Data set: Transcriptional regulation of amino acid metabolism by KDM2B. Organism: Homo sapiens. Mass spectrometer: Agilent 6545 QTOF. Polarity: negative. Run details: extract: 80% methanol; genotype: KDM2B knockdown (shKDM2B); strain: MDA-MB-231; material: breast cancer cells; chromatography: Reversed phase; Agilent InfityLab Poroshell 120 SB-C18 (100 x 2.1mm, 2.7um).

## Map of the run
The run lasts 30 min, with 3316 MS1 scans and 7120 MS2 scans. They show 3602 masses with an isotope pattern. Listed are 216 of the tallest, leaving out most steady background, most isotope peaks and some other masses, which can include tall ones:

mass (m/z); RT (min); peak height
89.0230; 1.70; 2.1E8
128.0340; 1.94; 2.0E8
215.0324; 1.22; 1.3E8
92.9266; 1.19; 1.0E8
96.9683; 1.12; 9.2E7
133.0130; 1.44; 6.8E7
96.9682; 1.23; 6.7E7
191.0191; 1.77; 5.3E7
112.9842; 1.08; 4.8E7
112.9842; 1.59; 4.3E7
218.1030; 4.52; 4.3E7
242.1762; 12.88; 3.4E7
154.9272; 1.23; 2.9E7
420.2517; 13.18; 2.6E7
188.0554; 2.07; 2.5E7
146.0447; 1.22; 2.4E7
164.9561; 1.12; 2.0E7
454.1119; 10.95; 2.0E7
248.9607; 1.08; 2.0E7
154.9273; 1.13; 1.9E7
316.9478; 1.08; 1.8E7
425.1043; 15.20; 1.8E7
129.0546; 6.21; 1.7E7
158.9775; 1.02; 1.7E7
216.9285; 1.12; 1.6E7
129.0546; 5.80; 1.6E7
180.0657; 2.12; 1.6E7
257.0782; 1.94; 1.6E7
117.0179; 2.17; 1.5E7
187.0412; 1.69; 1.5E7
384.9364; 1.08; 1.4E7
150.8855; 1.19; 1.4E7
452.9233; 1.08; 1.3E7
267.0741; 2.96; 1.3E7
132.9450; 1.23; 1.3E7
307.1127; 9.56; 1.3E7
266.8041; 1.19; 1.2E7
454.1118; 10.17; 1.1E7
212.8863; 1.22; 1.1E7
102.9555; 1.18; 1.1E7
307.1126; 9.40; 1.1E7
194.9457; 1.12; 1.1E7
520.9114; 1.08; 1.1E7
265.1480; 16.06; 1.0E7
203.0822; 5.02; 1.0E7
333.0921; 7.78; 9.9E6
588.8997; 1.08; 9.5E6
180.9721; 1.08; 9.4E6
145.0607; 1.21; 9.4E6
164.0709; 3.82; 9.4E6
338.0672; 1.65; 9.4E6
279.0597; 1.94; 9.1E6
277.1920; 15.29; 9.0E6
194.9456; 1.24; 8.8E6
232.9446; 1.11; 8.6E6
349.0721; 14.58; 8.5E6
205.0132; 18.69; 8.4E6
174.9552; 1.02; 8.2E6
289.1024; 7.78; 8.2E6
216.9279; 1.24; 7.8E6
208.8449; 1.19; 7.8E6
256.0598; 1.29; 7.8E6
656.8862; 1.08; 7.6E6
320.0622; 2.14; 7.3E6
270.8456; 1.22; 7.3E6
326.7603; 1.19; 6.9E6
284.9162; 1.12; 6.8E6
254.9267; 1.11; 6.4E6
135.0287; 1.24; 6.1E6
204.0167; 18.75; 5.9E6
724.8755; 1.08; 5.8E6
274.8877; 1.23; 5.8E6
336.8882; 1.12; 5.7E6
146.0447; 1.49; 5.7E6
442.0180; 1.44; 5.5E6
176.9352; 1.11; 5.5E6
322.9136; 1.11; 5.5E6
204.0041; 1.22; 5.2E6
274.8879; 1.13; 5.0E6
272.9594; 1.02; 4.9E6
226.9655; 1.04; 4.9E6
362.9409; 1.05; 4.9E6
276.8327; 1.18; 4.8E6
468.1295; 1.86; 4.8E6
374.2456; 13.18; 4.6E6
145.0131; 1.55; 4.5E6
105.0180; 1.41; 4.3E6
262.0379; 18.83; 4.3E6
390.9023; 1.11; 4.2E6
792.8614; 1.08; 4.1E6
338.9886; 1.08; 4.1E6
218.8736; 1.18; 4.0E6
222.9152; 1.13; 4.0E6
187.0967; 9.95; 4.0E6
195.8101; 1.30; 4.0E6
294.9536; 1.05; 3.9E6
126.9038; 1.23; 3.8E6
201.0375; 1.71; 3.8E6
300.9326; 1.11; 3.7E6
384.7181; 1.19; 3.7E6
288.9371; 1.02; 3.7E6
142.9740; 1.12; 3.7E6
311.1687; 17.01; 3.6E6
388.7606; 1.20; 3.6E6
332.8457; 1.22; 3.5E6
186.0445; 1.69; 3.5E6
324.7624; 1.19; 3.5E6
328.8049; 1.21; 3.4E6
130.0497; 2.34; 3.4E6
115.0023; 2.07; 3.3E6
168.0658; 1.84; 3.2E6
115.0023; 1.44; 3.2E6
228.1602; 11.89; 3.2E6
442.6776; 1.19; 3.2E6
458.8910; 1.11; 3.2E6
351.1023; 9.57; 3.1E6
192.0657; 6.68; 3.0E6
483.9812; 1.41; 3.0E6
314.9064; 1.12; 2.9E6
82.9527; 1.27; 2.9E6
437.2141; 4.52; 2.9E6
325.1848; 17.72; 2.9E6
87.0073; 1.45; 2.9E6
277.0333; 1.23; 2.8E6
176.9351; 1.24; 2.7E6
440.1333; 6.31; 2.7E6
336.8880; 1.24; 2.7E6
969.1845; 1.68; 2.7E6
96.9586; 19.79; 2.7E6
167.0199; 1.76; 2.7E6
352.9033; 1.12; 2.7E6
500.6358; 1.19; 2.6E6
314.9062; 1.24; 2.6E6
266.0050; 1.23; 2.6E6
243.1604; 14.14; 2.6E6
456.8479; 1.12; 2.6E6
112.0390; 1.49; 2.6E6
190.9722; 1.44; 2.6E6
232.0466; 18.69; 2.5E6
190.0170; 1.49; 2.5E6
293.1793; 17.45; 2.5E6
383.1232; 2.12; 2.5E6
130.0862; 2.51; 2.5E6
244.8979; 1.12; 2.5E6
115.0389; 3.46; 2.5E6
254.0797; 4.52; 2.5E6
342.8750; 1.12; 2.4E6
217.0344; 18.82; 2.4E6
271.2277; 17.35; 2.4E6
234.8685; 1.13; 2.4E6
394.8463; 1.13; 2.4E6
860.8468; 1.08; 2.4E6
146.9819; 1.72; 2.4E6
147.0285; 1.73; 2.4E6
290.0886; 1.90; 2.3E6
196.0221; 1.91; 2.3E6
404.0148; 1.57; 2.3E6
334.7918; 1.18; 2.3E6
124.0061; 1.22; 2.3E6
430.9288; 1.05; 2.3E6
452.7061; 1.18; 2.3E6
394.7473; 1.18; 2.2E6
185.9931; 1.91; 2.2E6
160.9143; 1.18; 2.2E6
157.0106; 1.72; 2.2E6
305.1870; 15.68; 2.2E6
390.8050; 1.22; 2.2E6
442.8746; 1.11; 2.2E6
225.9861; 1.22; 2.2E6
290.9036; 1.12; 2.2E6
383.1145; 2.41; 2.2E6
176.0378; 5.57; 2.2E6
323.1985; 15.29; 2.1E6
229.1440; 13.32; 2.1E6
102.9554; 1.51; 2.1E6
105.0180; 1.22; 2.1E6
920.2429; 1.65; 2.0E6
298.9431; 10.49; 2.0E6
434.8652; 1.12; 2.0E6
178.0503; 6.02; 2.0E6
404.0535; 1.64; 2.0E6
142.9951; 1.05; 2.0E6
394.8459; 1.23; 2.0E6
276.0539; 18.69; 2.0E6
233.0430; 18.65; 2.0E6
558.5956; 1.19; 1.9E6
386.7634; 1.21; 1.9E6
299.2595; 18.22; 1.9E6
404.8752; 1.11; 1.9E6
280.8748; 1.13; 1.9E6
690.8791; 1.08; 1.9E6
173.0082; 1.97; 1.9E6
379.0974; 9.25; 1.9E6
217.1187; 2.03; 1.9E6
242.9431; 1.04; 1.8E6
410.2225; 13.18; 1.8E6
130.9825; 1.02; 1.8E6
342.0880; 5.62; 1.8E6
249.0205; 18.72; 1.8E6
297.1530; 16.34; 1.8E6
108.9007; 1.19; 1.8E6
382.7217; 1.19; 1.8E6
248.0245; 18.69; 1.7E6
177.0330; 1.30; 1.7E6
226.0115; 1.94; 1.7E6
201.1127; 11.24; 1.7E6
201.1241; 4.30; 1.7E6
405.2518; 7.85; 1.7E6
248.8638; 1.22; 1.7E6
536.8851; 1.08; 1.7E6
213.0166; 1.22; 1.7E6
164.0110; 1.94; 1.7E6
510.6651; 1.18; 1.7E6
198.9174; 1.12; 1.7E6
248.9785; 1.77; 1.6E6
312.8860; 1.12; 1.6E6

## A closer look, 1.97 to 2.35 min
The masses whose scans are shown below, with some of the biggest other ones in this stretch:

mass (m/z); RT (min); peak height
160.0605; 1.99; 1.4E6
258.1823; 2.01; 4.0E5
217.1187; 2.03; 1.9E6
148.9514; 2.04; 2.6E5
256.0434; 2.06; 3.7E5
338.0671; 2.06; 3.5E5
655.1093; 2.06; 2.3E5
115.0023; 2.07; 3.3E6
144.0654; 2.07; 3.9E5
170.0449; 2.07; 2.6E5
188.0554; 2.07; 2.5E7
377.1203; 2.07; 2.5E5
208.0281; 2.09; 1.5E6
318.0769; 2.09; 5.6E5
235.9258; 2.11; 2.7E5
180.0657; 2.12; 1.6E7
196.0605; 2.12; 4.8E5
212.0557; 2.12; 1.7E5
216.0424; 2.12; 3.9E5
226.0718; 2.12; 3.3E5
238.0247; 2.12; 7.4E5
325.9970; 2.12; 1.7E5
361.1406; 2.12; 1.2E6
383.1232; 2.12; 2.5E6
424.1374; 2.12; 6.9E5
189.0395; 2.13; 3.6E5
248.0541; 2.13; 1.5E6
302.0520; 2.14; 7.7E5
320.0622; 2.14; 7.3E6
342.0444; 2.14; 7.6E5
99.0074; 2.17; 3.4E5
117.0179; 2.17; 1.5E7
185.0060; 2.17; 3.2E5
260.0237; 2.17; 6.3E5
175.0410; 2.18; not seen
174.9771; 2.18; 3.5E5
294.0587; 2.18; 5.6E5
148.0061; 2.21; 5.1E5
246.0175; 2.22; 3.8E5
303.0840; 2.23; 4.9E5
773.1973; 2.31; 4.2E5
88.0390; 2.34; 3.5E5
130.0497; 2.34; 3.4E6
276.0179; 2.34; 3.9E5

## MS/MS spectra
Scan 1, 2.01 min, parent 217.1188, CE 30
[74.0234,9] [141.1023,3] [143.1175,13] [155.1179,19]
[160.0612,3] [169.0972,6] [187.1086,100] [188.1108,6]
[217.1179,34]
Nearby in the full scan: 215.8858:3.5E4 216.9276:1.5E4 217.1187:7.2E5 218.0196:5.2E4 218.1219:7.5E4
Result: C9H17N2O4-; most likely C9H18N2O4 as [M-H]-. No structure assigned.

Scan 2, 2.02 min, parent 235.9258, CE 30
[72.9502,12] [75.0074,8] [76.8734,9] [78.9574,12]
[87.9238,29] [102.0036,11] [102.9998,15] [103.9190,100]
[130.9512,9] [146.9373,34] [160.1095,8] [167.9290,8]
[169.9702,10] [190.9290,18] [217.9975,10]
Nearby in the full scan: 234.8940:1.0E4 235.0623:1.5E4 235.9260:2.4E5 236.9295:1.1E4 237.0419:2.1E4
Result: Likely inorganic or metal-containing ion.

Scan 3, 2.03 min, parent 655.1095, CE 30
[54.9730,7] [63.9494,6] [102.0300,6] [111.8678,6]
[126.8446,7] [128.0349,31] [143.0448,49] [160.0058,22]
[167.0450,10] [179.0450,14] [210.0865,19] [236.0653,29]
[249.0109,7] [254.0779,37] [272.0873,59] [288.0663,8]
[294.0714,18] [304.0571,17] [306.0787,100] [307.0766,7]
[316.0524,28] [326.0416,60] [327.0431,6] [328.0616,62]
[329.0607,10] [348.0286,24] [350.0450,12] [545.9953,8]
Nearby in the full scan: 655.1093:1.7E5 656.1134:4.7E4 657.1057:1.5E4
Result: Unassigned.

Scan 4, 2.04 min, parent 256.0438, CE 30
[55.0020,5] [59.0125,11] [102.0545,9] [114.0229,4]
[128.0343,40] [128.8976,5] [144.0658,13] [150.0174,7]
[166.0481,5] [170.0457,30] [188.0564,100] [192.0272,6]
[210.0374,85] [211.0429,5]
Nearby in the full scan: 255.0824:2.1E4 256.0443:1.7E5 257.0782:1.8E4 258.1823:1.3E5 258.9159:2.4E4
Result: Ion formula C8H11NNaO7-; adduct and structure open. Likely class: Carboxylic acids and derivatives. Another ion of the same compound would help confirm this.
Annotated peaks:
210.0374: C7H9NNaO5- loss of CH2O2
192.0272: C7H7NNaO4- loss of CH2O2 + H2O
166.0481: C6H9NNaO3- loss of C2H2O4
144.0658: C6H10NO3-
128.0343: C5H6NO3-
102.0545: C4H8NO2-
59.0125: C2H3O2-

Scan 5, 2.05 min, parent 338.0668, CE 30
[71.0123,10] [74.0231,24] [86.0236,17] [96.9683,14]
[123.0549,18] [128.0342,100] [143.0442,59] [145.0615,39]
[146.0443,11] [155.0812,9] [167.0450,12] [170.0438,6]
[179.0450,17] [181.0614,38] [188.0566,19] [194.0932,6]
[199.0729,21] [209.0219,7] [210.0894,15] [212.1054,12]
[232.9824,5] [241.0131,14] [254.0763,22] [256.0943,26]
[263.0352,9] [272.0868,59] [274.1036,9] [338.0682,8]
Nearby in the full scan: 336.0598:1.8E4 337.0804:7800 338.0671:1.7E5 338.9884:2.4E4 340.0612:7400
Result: [M-H]- of C10H17N3O8S; a weak lead is NC(CCC(=O)NC(CS(=O)O)C(=O)NCC(=O)O)C(=O)O or something close to it. Likely class: Carboxylic acids and derivatives.
Annotated peaks:
274.1036: C10H16N3O6- loss of O2S
272.0868: C10H14N3O6- loss of H2O2S
254.0763: C10H12N3O5-
241.0131: C5H9N2O7S- loss of C5H7NO
209.0219: C5H9N2O5S-
194.0932: C9H12N3O2-
181.0614: C8H9N2O3-
179.0450: C8H7N2O3-
170.0438: C7H8NO4-
167.0450: C7H7N2O3-
155.0812: C7H11N2O2-
146.0443: C5H8NO4-
145.0615: C5H9N2O3-
143.0442: C5H7N2O3-
128.0342: C5H6NO3-
123.0549: C6H7N2O-
86.0236: C3H4NO2-

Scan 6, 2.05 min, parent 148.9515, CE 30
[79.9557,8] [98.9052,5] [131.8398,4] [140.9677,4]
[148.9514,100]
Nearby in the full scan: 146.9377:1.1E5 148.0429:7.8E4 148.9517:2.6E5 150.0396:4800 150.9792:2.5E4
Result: Likely inorganic or metal-containing ion.

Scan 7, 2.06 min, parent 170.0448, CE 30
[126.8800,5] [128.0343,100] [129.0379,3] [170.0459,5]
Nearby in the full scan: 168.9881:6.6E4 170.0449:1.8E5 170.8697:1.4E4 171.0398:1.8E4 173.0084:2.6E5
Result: C7H8NO4-; most likely C7H9NO4 as [M-H]-. No structure assigned.
Annotated peaks:
170.0459: precursor
128.0343: C5H6NO3- loss of C2H2O

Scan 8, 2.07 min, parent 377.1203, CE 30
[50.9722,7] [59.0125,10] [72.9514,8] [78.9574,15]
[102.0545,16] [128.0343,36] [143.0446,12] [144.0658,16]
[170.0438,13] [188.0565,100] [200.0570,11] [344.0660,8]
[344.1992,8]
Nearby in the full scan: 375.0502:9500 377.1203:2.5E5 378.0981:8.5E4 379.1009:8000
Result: Ion formula C14H21N2O10-; adduct and structure open.

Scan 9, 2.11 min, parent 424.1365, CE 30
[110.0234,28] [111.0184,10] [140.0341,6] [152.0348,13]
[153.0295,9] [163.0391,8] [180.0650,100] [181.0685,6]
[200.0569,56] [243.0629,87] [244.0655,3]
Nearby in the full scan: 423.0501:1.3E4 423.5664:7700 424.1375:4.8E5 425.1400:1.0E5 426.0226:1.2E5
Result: Candidate ion formulas, none certain: C18H22N3O9-, score 0.89. If right, neutral C18H23N3O9, [M-H]-. Assuming C18H22N3O9-: assigned product ions: 180.0650 C9H10NO3-, 163.0391 C9H7O3-, 153.0295 C6H5N2O3-, 152.0348 C7H6NO3-, 140.0341 C6H6NO3-, 111.0184 C4H3N2O2-, 110.0234 C5H4NO2-.

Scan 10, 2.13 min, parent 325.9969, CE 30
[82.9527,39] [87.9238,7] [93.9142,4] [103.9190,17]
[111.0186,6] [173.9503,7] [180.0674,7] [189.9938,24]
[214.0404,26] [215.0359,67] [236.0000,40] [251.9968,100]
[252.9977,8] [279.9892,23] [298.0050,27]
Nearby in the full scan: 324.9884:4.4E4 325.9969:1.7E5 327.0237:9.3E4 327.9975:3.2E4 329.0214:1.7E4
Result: Neutral losses: CH2O2 to 279.9892.

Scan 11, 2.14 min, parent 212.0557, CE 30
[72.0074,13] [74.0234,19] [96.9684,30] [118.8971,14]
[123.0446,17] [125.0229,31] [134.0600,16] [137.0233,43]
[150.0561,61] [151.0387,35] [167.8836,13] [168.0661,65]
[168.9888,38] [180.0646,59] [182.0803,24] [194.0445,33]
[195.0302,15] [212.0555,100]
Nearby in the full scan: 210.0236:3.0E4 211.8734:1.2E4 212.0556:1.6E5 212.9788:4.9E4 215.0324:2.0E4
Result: C9H10NO5-; most likely C9H11NO5 as [M-H]-. No structure assigned.

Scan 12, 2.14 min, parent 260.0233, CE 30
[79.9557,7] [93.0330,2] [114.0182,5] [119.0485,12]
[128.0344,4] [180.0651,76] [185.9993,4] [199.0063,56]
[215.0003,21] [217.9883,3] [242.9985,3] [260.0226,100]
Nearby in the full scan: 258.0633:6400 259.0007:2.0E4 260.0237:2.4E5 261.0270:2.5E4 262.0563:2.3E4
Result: Likely tyrosine O-sulfate, NC(Cc1ccc(OS(=O)(=O)O)cc1)C(=O)O (C9H11NO6S, [M-H]-).
Annotated peaks:
260.0226: precursor
215.0003: C8H7O5S- loss of CH3NO
199.0063: C8H7O4S- loss of CH3NO2
180.0651: C9H10NO3- (*Oc1ccc(CC(N)C(=O)O)cc1)
128.0344: C5H6NO3-
119.0485: C8H7O-
114.0182: C4H4NO3-
Possible structures for C9H11NO6S [M-H]- (probability):
tyrosine O-sulfate, NC(Cc1ccc(OS(=O)(=O)O)cc1)C(=O)O: 0.77
something else: 0.23

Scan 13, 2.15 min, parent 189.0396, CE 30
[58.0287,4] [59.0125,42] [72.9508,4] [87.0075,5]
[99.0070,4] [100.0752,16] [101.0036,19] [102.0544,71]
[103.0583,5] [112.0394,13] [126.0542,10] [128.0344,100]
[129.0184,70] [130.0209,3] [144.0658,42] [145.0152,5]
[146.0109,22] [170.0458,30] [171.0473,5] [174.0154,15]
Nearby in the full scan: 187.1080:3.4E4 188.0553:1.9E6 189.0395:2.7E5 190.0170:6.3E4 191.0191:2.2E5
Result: Tentative composition C7H9O6-. Some main peaks are unassigned, so the spectrum may be mixed.

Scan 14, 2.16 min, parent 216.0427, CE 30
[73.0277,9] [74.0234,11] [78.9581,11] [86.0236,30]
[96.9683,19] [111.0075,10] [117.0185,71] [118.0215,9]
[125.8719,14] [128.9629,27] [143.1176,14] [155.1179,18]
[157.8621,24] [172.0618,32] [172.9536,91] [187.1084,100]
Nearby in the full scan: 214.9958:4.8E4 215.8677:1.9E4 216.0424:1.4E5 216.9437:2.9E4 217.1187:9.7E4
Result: Ion formula C9H11ClNO3-; adduct and structure open. Another ion of the same compound would help confirm this. Some main peaks are unassigned, so the spectrum may be mixed.

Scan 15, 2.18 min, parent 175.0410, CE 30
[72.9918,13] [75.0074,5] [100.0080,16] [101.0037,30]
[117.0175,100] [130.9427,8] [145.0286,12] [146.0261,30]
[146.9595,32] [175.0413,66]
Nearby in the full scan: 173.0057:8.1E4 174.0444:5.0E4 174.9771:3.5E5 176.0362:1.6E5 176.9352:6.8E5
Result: Neutral losses: CH2O to 145.0286, C2H5NO2 to 100.0080.

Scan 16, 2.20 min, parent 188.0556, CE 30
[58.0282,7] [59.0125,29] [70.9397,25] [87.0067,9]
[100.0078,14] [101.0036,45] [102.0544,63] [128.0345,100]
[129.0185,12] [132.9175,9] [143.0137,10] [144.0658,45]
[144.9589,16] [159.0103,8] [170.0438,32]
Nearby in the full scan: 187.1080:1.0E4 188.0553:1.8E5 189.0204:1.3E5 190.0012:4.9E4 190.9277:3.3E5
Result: Tentative composition C7H10NO5-. This scan alone may not settle the call.
Annotated peaks:
170.0438: C7H8NO4- loss of H2O
144.0658: C6H10NO3- loss of CO2
129.0185: C5H5O4- loss of C2H5NO
128.0345: C5H6NO3- loss of C2H4O2
102.0544: C4H8NO2- loss of C3H2O3
59.0125: C2H3O2-

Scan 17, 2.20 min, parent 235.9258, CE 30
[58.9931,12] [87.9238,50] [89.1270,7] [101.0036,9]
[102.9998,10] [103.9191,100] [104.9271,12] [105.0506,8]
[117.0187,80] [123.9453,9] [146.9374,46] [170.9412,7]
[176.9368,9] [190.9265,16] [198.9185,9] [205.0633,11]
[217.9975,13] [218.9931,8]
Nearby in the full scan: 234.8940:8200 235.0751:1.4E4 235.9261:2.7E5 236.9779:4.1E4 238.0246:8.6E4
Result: Likely inorganic or metal-containing ion.

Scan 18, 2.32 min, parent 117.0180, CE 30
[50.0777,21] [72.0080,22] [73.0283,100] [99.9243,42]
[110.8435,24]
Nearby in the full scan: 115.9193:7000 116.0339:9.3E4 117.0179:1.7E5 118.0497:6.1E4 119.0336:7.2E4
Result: Neutral losses: CO2 to 73.0283.

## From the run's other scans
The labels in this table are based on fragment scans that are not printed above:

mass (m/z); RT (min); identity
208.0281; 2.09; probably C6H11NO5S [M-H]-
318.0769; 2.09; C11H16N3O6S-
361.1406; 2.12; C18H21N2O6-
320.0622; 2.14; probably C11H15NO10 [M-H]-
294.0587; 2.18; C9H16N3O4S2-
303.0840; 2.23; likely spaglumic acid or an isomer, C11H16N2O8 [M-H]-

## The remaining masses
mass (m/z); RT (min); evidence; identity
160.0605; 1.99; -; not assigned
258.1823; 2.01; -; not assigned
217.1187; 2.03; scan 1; probably C9H18N2O4 [M-H]-
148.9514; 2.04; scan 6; probably an inorganic or metal-containing ion
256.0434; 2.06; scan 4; probably C8H11NNaO7-
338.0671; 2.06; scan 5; tentatively NC(CCC(=O)NC(CS(=O)O)C(=O)NCC(=O)O)C(=O)O or an isomer, C10H17N3O8S [M-H]-
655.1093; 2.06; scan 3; not assigned
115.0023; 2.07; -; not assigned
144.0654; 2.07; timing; probably an in-source fragment of the molecule that gives 256.0434 (C8H11NNaO7-)
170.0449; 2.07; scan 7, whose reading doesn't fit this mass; not assigned
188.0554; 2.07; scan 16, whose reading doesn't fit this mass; not assigned
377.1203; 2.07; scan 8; probably C14H21N2O10-
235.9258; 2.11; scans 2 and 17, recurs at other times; probably an inorganic or metal-containing ion (perhaps background, or a peak's tail)
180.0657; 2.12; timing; probably [M-H]- of the molecule that gives 216.0424 (C9H11NO3)
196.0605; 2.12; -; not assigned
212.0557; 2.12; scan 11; probably C9H11NO5 [M-H]-
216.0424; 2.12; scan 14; probably C9H11ClNO3- (the spectrum may be mixed), which with 180.0657, 226.0718 and 248.0541 fits [M+Cl]- of C9H11NO3
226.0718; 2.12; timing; probably [M+HCOO]- of the molecule that gives 216.0424 (C9H11NO3)
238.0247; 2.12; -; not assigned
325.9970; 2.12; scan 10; not assigned
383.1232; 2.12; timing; probably [M+Na-2H]- of the molecule that gives 361.1406 (C18H22N2O6)
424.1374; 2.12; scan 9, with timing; probably [M+NO3]- of the molecule that gives 361.1406 (C18H22N2O6)
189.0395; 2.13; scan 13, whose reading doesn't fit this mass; not assigned
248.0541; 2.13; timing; probably [M-H+HCOONa]- of the molecule that gives 216.0424 (C9H11NO3)
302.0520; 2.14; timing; probably [M-H-H2O]- of the molecule that gives 320.0622 (C11H15NO10)
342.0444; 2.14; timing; probably [M+Na-2H]- of the molecule that gives 320.0622 (C11H15NO10)
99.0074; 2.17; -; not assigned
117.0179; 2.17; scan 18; not assigned
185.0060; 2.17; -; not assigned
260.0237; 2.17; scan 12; likely tyrosine O-sulfate, C9H11NO6S [M-H]-
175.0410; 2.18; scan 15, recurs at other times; not assigned (perhaps background, or a peak's tail)
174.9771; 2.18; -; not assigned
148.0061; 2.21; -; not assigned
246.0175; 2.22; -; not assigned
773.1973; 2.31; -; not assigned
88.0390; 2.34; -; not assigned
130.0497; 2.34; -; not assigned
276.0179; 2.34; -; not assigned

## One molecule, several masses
- At 2.12 min, 4 masses probably come from one molecule, C9H11NO3: 216.0424 [M+Cl]-, 180.0657 [M-H]-, 226.0718 [M+HCOO]- and 248.0541 [M-H+HCOONa]-.
- At 2.12 min, 3 masses probably come from one molecule, C18H22N2O6: 361.1406 [M-H]-, 424.1374 [M+NO3]- and 383.1232 [M+Na-2H]-.
- At 2.14 min, 3 masses probably come from one molecule, C11H15NO10: 320.0622 [M-H]-, 342.0444 [M+Na-2H]- and 302.0520 [M-H-H2O]-.